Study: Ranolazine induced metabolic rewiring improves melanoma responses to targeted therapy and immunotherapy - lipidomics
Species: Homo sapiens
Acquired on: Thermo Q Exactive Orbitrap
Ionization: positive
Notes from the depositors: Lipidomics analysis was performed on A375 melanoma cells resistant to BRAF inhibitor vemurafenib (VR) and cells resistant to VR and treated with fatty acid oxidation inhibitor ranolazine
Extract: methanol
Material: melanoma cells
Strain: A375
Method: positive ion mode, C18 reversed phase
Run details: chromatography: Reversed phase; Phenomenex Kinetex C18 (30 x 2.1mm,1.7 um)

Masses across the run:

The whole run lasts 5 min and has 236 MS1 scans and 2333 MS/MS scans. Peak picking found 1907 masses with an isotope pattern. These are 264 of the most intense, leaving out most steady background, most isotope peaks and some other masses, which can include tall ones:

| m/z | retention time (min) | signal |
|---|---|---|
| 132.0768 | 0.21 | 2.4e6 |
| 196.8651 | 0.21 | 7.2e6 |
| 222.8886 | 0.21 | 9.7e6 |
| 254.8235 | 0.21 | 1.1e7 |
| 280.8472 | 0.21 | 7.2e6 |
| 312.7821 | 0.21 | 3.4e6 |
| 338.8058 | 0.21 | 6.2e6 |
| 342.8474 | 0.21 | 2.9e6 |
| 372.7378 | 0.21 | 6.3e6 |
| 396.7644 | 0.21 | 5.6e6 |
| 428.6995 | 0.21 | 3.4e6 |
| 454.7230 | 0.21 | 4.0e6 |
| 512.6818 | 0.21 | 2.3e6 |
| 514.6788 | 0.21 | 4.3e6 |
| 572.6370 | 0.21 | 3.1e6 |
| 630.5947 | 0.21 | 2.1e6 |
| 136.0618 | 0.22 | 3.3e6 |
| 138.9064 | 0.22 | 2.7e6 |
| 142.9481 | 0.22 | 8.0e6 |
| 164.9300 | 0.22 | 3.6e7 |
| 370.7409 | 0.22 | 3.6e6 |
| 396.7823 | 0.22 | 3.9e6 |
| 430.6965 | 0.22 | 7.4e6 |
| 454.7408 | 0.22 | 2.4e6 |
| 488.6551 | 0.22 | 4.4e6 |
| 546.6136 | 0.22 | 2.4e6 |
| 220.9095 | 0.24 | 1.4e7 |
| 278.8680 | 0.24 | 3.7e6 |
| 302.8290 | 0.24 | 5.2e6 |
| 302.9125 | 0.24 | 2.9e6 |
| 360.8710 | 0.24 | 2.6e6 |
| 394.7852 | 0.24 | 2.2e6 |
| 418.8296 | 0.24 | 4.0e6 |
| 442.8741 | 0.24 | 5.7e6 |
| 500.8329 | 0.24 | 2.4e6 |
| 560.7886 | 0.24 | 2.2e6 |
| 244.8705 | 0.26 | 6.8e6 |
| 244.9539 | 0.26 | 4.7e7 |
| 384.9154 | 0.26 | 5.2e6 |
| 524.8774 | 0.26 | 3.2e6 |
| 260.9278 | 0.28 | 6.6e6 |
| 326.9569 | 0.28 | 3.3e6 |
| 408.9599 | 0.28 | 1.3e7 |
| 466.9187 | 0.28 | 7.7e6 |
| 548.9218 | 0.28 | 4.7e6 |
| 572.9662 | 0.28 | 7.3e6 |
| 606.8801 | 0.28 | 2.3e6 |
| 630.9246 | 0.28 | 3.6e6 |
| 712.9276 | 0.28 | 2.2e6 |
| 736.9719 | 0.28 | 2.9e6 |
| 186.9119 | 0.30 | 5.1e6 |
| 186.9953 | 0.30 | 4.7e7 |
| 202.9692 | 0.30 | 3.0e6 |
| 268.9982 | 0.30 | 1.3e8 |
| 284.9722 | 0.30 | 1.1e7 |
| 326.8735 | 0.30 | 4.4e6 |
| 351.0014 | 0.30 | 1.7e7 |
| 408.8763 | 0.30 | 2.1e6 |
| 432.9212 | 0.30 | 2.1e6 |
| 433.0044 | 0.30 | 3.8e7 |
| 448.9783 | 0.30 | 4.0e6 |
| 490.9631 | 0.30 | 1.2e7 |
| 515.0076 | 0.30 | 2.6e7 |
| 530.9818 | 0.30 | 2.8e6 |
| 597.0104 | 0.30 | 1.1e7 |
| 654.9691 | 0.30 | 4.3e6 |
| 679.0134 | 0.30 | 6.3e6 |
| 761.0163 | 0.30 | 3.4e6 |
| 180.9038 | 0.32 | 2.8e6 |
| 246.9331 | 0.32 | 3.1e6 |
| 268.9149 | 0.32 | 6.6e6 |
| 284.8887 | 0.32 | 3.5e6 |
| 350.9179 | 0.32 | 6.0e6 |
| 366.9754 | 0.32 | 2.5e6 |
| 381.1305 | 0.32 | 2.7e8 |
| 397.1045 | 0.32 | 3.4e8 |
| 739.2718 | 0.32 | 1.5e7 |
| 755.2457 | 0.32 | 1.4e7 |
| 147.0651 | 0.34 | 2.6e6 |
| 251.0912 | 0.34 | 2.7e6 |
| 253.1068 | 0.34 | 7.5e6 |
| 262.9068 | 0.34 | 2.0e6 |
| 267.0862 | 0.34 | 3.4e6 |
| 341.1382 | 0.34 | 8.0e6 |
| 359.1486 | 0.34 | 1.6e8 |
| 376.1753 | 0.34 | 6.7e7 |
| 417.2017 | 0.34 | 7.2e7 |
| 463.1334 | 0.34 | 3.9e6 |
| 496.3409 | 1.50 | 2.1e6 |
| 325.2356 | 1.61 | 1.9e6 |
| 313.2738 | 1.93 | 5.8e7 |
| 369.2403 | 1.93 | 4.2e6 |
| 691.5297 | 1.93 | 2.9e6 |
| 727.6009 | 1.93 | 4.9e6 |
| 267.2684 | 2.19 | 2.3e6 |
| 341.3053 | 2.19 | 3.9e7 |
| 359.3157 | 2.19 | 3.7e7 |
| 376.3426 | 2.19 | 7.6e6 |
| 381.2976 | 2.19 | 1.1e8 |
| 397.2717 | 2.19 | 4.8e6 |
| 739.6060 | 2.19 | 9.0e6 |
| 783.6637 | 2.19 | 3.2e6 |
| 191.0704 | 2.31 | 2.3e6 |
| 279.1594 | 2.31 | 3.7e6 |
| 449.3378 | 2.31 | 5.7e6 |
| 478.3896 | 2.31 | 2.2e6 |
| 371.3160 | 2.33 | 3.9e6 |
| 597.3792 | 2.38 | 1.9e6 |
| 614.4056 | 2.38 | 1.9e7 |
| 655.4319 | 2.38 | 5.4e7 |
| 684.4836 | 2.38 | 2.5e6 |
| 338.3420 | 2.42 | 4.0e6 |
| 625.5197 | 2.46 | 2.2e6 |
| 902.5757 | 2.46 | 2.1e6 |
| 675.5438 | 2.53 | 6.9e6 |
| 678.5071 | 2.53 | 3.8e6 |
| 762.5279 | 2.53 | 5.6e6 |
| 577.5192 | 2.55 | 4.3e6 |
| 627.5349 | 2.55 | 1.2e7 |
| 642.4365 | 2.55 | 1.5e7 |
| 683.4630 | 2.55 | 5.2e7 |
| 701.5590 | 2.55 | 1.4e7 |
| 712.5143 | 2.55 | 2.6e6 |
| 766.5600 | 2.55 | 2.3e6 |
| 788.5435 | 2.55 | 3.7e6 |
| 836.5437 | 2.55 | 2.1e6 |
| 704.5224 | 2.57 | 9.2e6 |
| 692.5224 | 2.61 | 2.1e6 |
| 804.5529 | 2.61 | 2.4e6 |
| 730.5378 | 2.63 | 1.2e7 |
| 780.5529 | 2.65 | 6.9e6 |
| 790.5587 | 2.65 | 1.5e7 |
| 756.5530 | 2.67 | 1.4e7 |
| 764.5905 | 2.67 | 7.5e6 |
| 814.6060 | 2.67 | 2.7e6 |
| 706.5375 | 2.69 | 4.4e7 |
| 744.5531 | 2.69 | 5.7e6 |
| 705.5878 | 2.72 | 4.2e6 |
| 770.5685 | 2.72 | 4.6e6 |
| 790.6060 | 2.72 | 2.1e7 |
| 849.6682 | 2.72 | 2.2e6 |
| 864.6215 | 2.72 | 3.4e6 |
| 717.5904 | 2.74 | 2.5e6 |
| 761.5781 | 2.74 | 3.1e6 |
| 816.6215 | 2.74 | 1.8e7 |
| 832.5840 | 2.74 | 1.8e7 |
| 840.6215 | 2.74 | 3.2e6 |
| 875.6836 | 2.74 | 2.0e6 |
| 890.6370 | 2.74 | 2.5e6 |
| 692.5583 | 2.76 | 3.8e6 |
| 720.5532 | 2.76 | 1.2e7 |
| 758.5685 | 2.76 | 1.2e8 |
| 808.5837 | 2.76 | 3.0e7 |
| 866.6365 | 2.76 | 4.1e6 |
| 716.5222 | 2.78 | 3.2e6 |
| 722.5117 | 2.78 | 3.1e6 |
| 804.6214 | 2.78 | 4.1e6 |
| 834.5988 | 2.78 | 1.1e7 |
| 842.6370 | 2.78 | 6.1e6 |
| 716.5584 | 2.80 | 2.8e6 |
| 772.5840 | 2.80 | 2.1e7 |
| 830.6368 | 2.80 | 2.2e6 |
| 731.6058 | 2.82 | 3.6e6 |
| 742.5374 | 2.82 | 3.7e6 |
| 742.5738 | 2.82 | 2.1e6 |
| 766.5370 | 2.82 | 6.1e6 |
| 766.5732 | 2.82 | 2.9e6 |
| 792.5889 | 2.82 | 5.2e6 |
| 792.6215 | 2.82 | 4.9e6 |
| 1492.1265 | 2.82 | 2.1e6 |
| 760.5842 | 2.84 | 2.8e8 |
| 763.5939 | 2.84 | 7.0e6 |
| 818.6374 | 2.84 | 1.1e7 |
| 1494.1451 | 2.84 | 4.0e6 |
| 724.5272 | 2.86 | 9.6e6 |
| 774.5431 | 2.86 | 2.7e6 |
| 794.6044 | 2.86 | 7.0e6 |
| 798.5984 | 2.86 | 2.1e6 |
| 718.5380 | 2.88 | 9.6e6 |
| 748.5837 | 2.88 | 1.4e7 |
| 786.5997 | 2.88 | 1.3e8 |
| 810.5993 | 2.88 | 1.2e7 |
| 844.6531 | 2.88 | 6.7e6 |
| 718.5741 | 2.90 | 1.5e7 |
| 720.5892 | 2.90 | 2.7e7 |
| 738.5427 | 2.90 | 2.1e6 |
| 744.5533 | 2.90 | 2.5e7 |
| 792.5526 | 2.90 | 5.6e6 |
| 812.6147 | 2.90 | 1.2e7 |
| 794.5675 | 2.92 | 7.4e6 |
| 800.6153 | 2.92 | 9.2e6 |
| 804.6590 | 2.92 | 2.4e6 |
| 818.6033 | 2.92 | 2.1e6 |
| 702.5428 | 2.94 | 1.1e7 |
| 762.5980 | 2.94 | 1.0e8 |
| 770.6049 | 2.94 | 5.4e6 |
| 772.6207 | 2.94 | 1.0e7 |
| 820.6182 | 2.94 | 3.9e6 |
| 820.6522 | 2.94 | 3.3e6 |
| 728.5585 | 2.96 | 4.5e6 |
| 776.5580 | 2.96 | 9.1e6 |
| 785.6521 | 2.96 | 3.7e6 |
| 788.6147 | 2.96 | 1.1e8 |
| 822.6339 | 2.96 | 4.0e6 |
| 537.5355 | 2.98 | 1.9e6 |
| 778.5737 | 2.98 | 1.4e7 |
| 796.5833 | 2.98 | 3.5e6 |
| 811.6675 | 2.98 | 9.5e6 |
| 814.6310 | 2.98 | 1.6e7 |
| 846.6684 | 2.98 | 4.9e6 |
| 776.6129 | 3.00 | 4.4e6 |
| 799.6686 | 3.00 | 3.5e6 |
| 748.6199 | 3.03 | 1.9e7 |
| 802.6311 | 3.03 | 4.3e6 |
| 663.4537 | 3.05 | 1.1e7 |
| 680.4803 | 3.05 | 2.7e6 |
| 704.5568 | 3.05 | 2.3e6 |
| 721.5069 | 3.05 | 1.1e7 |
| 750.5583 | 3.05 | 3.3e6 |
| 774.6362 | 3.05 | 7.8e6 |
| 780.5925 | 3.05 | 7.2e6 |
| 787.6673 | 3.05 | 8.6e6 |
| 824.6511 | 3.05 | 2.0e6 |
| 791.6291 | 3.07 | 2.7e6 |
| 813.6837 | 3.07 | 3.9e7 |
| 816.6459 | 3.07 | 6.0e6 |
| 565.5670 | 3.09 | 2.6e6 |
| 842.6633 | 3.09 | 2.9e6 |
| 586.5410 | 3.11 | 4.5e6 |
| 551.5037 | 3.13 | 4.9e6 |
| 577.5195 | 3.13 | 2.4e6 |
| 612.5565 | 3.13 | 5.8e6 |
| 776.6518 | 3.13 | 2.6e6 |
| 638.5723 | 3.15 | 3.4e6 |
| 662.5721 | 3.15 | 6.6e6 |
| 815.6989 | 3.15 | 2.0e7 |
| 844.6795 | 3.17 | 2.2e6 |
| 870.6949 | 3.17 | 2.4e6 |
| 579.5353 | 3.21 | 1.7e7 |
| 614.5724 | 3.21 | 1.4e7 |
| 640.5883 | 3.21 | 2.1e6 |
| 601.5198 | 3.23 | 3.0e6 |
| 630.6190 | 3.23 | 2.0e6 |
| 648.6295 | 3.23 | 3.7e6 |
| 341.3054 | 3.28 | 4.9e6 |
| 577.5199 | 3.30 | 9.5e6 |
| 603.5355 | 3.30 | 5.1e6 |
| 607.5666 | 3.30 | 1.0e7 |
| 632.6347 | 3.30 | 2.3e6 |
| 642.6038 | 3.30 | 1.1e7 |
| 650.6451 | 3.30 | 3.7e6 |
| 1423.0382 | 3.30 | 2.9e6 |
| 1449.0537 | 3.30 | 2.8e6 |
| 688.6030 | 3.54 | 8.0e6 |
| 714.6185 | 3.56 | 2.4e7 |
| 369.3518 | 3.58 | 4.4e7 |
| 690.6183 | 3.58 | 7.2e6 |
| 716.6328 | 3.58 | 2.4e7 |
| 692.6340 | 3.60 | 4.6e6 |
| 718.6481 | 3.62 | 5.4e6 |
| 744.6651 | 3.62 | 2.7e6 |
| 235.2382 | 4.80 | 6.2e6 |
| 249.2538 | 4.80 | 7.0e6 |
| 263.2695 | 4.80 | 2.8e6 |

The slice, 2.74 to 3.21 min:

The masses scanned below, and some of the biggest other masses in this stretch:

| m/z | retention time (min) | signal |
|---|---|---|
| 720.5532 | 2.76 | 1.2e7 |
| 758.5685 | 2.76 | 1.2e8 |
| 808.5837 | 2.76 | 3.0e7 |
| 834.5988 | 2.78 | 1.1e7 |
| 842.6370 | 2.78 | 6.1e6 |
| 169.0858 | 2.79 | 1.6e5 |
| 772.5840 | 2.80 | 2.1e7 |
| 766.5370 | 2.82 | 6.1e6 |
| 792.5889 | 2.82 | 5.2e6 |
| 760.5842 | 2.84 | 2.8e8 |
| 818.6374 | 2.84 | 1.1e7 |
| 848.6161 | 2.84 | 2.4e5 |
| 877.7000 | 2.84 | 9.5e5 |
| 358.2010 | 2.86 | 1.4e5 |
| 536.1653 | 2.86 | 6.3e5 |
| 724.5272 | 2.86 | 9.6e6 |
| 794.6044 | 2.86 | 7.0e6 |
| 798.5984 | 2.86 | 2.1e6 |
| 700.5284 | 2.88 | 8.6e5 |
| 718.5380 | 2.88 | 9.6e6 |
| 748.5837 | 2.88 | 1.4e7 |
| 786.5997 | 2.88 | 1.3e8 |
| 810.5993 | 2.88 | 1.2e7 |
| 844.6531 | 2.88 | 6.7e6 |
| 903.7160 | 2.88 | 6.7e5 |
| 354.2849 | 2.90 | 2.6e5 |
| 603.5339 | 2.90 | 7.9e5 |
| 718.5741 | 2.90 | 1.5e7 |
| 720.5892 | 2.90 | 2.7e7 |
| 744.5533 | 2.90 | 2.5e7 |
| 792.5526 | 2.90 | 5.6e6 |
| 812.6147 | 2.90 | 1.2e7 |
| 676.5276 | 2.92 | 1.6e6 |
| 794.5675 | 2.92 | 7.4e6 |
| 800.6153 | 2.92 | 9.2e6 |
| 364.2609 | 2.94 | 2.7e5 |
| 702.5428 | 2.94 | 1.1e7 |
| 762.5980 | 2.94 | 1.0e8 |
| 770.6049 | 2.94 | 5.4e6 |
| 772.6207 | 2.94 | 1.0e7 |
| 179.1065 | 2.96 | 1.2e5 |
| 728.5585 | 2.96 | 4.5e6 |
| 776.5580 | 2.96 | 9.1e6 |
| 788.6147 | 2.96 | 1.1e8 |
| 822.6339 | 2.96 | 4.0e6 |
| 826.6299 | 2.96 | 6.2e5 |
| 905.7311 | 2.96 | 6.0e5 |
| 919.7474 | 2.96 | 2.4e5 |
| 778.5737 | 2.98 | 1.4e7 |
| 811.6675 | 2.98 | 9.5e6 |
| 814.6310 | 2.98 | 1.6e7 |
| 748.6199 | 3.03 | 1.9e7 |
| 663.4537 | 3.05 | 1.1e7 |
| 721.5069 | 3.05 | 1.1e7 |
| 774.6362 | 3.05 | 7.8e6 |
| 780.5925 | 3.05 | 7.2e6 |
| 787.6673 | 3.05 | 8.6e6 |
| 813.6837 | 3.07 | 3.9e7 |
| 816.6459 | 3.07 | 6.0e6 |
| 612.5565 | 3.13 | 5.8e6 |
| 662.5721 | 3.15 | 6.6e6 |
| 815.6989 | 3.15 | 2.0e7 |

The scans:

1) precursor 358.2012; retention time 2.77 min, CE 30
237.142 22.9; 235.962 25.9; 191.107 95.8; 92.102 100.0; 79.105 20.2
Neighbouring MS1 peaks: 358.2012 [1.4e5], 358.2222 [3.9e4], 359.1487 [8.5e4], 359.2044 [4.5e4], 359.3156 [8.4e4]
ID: Tentative composition C21H28NO4+. Much of the strong signal is not assigned to this ion.

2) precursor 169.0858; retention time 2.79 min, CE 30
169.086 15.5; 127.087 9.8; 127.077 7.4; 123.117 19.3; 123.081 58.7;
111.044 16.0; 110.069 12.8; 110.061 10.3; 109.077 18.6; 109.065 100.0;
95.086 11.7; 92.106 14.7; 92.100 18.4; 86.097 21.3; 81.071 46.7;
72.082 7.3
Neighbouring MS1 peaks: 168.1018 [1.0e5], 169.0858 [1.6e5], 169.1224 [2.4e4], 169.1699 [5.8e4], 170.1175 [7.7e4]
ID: Mass differences fit CH2O2 to 123.081, C2H4O2 to 109.065, C2H2O3 to 95.086. By mass alone: 123.081 C8H11O+, 111.044 C6H7O2+, 110.061 C6H8NO+, 109.077 C6H9N2+, 109.065 C7H9O+, 95.086 C7H11+, 81.071 C6H9+.

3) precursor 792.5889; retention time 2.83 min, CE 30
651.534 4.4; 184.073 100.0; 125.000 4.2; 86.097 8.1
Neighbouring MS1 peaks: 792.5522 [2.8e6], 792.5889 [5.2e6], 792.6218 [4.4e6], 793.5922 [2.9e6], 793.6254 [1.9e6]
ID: Probably PC O-38:6, C46H82NO7P, as [M+H]+. The spectrum may be mixed.
Peak assignments: 86.097: C5H12N+; 125.000: C2H6O4P+; 184.073: C5H15NO4P+; 651.534: C36H76O7P+

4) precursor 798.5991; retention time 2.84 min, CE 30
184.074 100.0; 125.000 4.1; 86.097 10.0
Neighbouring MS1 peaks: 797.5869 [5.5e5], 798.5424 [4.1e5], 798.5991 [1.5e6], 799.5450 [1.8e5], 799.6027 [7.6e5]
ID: Tentative composition C45H85NO8P+. Class: Glycerophospholipids.
Peak assignments: 86.097: C5H12N+; 125.000: C2H6O4P+; 184.074: C5H15NO4P+

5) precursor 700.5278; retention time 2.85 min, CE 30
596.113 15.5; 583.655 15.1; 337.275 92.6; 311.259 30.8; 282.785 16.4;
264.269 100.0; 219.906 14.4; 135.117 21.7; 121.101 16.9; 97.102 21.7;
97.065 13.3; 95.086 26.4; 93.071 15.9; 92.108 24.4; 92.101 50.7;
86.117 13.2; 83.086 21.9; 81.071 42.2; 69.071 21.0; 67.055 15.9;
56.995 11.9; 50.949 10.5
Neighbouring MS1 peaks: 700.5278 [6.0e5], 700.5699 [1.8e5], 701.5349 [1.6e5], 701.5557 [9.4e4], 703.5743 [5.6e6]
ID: Composition C39H75NO7P+; not identified further. Class: Glycerophospholipids.
Peak assignments: 67.055: C5H7+; 69.071: C5H9+; 81.071: C6H9+; 83.086: C6H11+; 93.071: C7H9+; 95.086: C7H11+; 97.065: C6H9O+; 97.102: C7H13+; 121.101: C9H13+; 135.117: C10H15+; 311.259: C19H35O3+; 337.275: C21H37O3+

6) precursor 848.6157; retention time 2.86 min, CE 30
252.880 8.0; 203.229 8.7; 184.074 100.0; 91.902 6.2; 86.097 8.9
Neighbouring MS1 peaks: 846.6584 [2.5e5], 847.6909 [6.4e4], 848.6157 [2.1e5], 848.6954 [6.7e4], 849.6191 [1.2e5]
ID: Tentative composition C49H87NO8P+. Class: Glycerophospholipids.
Peak assignments: 86.097: C5H12N+; 184.074: C5H15NO4P+

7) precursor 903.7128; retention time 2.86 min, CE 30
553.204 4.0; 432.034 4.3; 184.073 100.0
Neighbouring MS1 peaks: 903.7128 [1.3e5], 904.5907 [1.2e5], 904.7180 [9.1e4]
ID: Probably PC 42:2;O, C50H96NO9P, as [M+NH4]+. A better scan would help confirm this.
Peak assignments: 184.073: C5H15NO4P+

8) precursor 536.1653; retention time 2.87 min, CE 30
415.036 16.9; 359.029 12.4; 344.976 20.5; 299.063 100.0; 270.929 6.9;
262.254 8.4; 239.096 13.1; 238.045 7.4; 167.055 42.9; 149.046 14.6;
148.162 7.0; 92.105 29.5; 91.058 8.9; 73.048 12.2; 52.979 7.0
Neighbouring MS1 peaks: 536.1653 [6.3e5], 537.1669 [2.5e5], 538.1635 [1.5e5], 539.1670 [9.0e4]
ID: Likely siloxane background ion.

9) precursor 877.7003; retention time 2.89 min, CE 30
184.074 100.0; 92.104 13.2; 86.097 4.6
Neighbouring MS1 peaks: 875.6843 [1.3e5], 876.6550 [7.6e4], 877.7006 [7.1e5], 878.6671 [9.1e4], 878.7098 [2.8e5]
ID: A weak lead: PS O-42:1, C48H94NO9P, [M+NH4]+. A better scan would help confirm this.
Peak assignments: 86.097: C5H12N+; 184.074: C5H15NO4P+

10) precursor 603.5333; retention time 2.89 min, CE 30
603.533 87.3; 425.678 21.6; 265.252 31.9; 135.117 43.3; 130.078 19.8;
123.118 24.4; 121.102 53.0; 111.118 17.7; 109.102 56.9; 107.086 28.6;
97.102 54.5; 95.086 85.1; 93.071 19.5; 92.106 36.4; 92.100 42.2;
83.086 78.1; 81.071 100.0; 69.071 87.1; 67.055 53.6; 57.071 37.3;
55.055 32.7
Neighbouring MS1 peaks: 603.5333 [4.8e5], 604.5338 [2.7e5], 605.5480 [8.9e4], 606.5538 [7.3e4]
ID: By mass alone: 135.117 C10H15+, 123.118 C9H15+, 121.102 C9H13+, 111.118 C8H15+, 109.102 C8H13+, 107.086 C8H11+, 97.102 C7H13+, 95.086 C7H11+, 93.071 C7H9+, 83.086 C6H11+, 81.071 C6H9+, 57.071 C4H9+.

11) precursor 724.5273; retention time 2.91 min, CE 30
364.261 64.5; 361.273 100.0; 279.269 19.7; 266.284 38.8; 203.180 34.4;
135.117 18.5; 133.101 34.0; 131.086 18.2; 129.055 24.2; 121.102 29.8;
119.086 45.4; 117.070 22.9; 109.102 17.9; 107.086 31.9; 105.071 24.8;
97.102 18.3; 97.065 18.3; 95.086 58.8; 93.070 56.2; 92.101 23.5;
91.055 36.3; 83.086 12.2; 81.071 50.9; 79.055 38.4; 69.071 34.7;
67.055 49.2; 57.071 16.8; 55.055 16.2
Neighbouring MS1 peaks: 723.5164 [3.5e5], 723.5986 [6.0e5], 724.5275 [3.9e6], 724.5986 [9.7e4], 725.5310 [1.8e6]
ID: Composition C41H75NO7P+; not identified further. Class: Glycerophospholipids.
Peak assignments: 55.055: C4H7+; 57.071: C4H9+; 67.055: C5H7+; 69.071: C5H9+; 79.055: C6H7+; 81.071: C6H9+; 83.086: C6H11+; 91.055: C7H7+; 93.070: C7H9+; 95.086: C7H11+; 97.065: C6H9O+; 97.102: C7H13+; 105.071: C8H9+; 107.086: C8H11+; 109.102: C8H13+; 117.070: C9H9+; 119.086: C9H11+; 121.102: C9H13+; 129.055: C6H9O3+; 131.086: C10H11+; 133.101: C10H13+; 135.117: C10H15+; 203.180: C15H23+; 279.269: C19H35O+

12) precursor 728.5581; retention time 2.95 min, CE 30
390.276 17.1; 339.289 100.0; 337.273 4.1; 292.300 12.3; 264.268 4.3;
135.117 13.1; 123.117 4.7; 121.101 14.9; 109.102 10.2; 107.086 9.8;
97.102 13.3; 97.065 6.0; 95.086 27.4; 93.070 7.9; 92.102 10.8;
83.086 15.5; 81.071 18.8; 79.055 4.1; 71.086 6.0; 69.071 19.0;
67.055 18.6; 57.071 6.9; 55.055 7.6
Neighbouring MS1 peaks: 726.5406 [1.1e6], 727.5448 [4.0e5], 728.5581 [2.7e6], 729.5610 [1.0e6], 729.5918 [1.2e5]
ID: Likely formula C41H78NO7P ([M+H]+, ion C41H79NO7P+). Class: Glycerophospholipids.
Peak assignments: 55.055: C4H7+; 57.071: C4H9+; 67.055: C5H7+; 69.071: C5H9+; 71.086: C5H11+; 79.055: C6H7+; 81.071: C6H9+; 83.086: C6H11+; 93.070: C7H9+; 95.086: C7H11+; 97.065: C6H9O+; 97.102: C7H13+; 107.086: C8H11+; 109.102: C8H13+; 121.101: C9H13+; 123.117: C9H15+; 135.117: C10H15+; 292.300: C20H38N+

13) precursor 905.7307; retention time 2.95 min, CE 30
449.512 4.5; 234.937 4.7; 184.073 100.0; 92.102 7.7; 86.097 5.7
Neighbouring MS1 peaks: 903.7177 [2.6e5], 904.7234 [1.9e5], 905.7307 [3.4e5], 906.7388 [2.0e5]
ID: A weak lead: PS O-44:1, C50H98NO9P, [M+NH4]+. A better scan would help confirm this.
Peak assignments: 86.097: C5H12N+; 184.073: C5H15NO4P+

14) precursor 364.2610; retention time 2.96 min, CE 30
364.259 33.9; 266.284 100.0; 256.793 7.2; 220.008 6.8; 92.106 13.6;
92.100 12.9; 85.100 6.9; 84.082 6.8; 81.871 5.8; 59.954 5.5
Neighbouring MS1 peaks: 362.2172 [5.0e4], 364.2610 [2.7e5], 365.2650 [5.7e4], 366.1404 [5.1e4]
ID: Composition C18H39NO4P+; not identified further. Possibly formed in the source.

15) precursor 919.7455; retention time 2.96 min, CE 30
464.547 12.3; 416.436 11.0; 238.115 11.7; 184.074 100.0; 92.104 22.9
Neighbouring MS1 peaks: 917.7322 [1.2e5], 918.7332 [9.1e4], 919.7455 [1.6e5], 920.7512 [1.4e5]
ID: A weak lead: PS O-45:1, C51H100NO9P, [M+NH4]+. A better scan would help confirm this.
Peak assignments: 184.074: C5H15NO4P+

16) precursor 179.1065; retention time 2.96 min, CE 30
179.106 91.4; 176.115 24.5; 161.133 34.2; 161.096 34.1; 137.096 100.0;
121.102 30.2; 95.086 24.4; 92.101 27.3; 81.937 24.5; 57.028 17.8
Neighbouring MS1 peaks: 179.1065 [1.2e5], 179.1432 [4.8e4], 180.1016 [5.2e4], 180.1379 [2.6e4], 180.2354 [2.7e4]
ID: Composition C11H15O2+; not identified further. A better scan would help confirm this.

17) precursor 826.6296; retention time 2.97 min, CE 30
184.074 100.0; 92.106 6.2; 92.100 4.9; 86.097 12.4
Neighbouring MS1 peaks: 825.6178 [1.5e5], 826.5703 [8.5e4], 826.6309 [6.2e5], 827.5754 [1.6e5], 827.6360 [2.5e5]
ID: Tentative composition C47H89NO8P+. Class: Glycerophospholipids.
Peak assignments: 86.097: C5H12N+; 184.074: C5H15NO4P+

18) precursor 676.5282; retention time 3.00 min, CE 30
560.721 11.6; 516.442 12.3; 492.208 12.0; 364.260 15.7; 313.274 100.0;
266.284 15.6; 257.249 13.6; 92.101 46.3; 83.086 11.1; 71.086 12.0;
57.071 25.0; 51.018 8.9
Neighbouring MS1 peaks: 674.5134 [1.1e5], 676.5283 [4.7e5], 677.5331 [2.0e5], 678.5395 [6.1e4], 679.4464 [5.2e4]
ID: Composition C37H75NO7P+; not identified further. A better scan would help confirm this.

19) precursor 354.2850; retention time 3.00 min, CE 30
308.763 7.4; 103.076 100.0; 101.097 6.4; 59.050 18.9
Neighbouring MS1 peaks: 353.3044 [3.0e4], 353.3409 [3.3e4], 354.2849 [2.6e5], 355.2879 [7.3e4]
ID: Tentative composition C17H40NO6+.
Peak assignments: 59.050: C3H7O+; 101.097: C6H13O+; 103.076: C5H11O2+

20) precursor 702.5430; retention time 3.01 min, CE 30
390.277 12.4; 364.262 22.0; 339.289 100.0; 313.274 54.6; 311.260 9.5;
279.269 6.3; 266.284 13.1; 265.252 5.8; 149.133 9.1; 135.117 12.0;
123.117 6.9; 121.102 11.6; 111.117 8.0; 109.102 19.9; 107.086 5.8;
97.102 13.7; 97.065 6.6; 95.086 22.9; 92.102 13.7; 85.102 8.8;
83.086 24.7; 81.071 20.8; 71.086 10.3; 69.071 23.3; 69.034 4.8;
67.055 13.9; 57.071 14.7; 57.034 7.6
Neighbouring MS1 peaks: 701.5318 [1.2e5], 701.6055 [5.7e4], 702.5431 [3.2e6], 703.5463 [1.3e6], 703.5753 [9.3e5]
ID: Composition C39H77NO7P+; not identified further. Class: Glycerophospholipids.
Peak assignments: 57.034: C3H5O+; 57.071: C4H9+; 67.055: C5H7+; 69.034: C4H5O+; 69.071: C5H9+; 71.086: C5H11+; 81.071: C6H9+; 83.086: C6H11+; 85.102: C6H13+; 95.086: C7H11+; 97.065: C6H9O+; 97.102: C7H13+; 107.086: C8H11+; 109.102: C8H13+; 111.117: C8H15+; 121.102: C9H13+; 123.117: C9H15+; 135.117: C10H15+; 149.133: C11H17+; 311.260: C19H35O3+; 364.262: C18H39NO4P+

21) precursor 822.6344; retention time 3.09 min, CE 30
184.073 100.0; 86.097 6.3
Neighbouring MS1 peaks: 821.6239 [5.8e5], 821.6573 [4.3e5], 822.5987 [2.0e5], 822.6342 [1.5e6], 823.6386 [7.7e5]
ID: Lipid: PC O-40:5 (C48H88NO7P, [M+H]+).
Peak assignments: 86.097: C5H12N+; 184.073: C5H15NO4P+

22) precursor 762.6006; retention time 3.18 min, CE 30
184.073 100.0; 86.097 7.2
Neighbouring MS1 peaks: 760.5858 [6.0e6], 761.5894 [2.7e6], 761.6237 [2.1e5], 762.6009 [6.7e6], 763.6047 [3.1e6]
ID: [M+H]+ of PC 34:0, C42H84NO8P (rule-based lipid annotation). Only the total of carbons and double bonds is known.
Peak assignments: 86.097: C5H12N+; 184.073: C5H15NO4P+

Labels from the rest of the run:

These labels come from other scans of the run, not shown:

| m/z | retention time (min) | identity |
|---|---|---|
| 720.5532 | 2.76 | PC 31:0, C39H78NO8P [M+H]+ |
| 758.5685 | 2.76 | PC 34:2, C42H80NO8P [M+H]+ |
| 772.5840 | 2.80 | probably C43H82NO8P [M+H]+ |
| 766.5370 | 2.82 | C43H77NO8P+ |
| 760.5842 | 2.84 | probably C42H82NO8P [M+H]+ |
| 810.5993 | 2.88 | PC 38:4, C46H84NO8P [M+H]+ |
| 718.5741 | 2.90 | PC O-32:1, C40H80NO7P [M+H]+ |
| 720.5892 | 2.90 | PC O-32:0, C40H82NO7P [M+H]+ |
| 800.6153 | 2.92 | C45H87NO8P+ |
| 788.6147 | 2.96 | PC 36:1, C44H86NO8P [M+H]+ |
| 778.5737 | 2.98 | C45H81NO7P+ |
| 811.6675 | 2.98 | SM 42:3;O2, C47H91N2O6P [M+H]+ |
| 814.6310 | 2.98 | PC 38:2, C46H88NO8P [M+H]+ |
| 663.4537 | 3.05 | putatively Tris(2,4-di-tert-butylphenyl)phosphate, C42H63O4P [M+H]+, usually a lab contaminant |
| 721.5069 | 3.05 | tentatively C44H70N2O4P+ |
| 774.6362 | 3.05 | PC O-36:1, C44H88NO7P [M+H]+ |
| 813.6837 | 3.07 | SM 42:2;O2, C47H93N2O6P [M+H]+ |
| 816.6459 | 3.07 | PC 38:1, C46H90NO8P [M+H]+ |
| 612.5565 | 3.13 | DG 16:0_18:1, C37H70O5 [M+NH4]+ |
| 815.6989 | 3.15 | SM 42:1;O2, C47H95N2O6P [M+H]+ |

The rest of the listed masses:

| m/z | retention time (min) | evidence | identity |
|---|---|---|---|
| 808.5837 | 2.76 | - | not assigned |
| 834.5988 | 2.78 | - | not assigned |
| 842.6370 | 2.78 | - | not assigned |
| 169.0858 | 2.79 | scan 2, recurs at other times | not assigned (perhaps background, or a peak's tail) |
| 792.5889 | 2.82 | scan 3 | likely PC O-38:6, C46H82NO7P [M+H]+ (the spectrum may be mixed) |
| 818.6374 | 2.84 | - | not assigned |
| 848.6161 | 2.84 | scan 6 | tentatively C49H87NO8P+ |
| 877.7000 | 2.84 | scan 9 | tentatively PS O-42:1, C48H94NO9P [M+NH4]+ |
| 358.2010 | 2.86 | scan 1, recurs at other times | tentatively C21H28NO4+ (the spectrum may be mixed) (perhaps background, or a peak's tail) |
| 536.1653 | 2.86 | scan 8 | probably a siloxane background ion |
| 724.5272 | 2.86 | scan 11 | C41H75NO7P+ |
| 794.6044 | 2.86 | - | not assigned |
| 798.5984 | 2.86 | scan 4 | tentatively C45H85NO8P+ |
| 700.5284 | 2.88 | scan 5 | C39H75NO7P+ |
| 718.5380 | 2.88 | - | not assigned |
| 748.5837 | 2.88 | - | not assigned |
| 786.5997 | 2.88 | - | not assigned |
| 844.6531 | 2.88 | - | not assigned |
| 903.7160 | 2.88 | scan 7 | likely PC 42:2;O, C50H96NO9P [M+NH4]+ |
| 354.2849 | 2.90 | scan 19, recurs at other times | tentatively C17H40NO6+ (perhaps background, or a peak's tail) |
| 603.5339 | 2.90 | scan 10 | not assigned |
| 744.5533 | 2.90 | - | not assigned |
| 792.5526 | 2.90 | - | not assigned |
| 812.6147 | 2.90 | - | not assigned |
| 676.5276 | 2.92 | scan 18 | probably C37H75NO7P+ |
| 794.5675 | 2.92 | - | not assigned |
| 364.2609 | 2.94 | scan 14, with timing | C18H39NO4P+, probably an in-source fragment of the molecule that gives 702.5428 (C39H77NO7P+) |
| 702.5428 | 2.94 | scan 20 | C39H77NO7P+ |
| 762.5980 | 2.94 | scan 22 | PC 34:0, C42H84NO8P [M+H]+ |
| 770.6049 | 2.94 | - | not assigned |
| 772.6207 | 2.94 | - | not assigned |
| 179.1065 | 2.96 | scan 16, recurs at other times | probably C11H15O2+ (perhaps background, or a peak's tail) |
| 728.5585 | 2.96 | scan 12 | probably C41H78NO7P [M+H]+ |
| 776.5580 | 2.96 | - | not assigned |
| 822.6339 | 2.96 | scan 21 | PC O-40:5, C48H88NO7P [M+H]+ |
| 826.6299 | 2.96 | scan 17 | tentatively C47H89NO8P+ |
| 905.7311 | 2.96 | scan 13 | tentatively PS O-44:1, C50H98NO9P [M+NH4]+ |
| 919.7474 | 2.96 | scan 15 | tentatively PS O-45:1, C51H100NO9P [M+NH4]+ |
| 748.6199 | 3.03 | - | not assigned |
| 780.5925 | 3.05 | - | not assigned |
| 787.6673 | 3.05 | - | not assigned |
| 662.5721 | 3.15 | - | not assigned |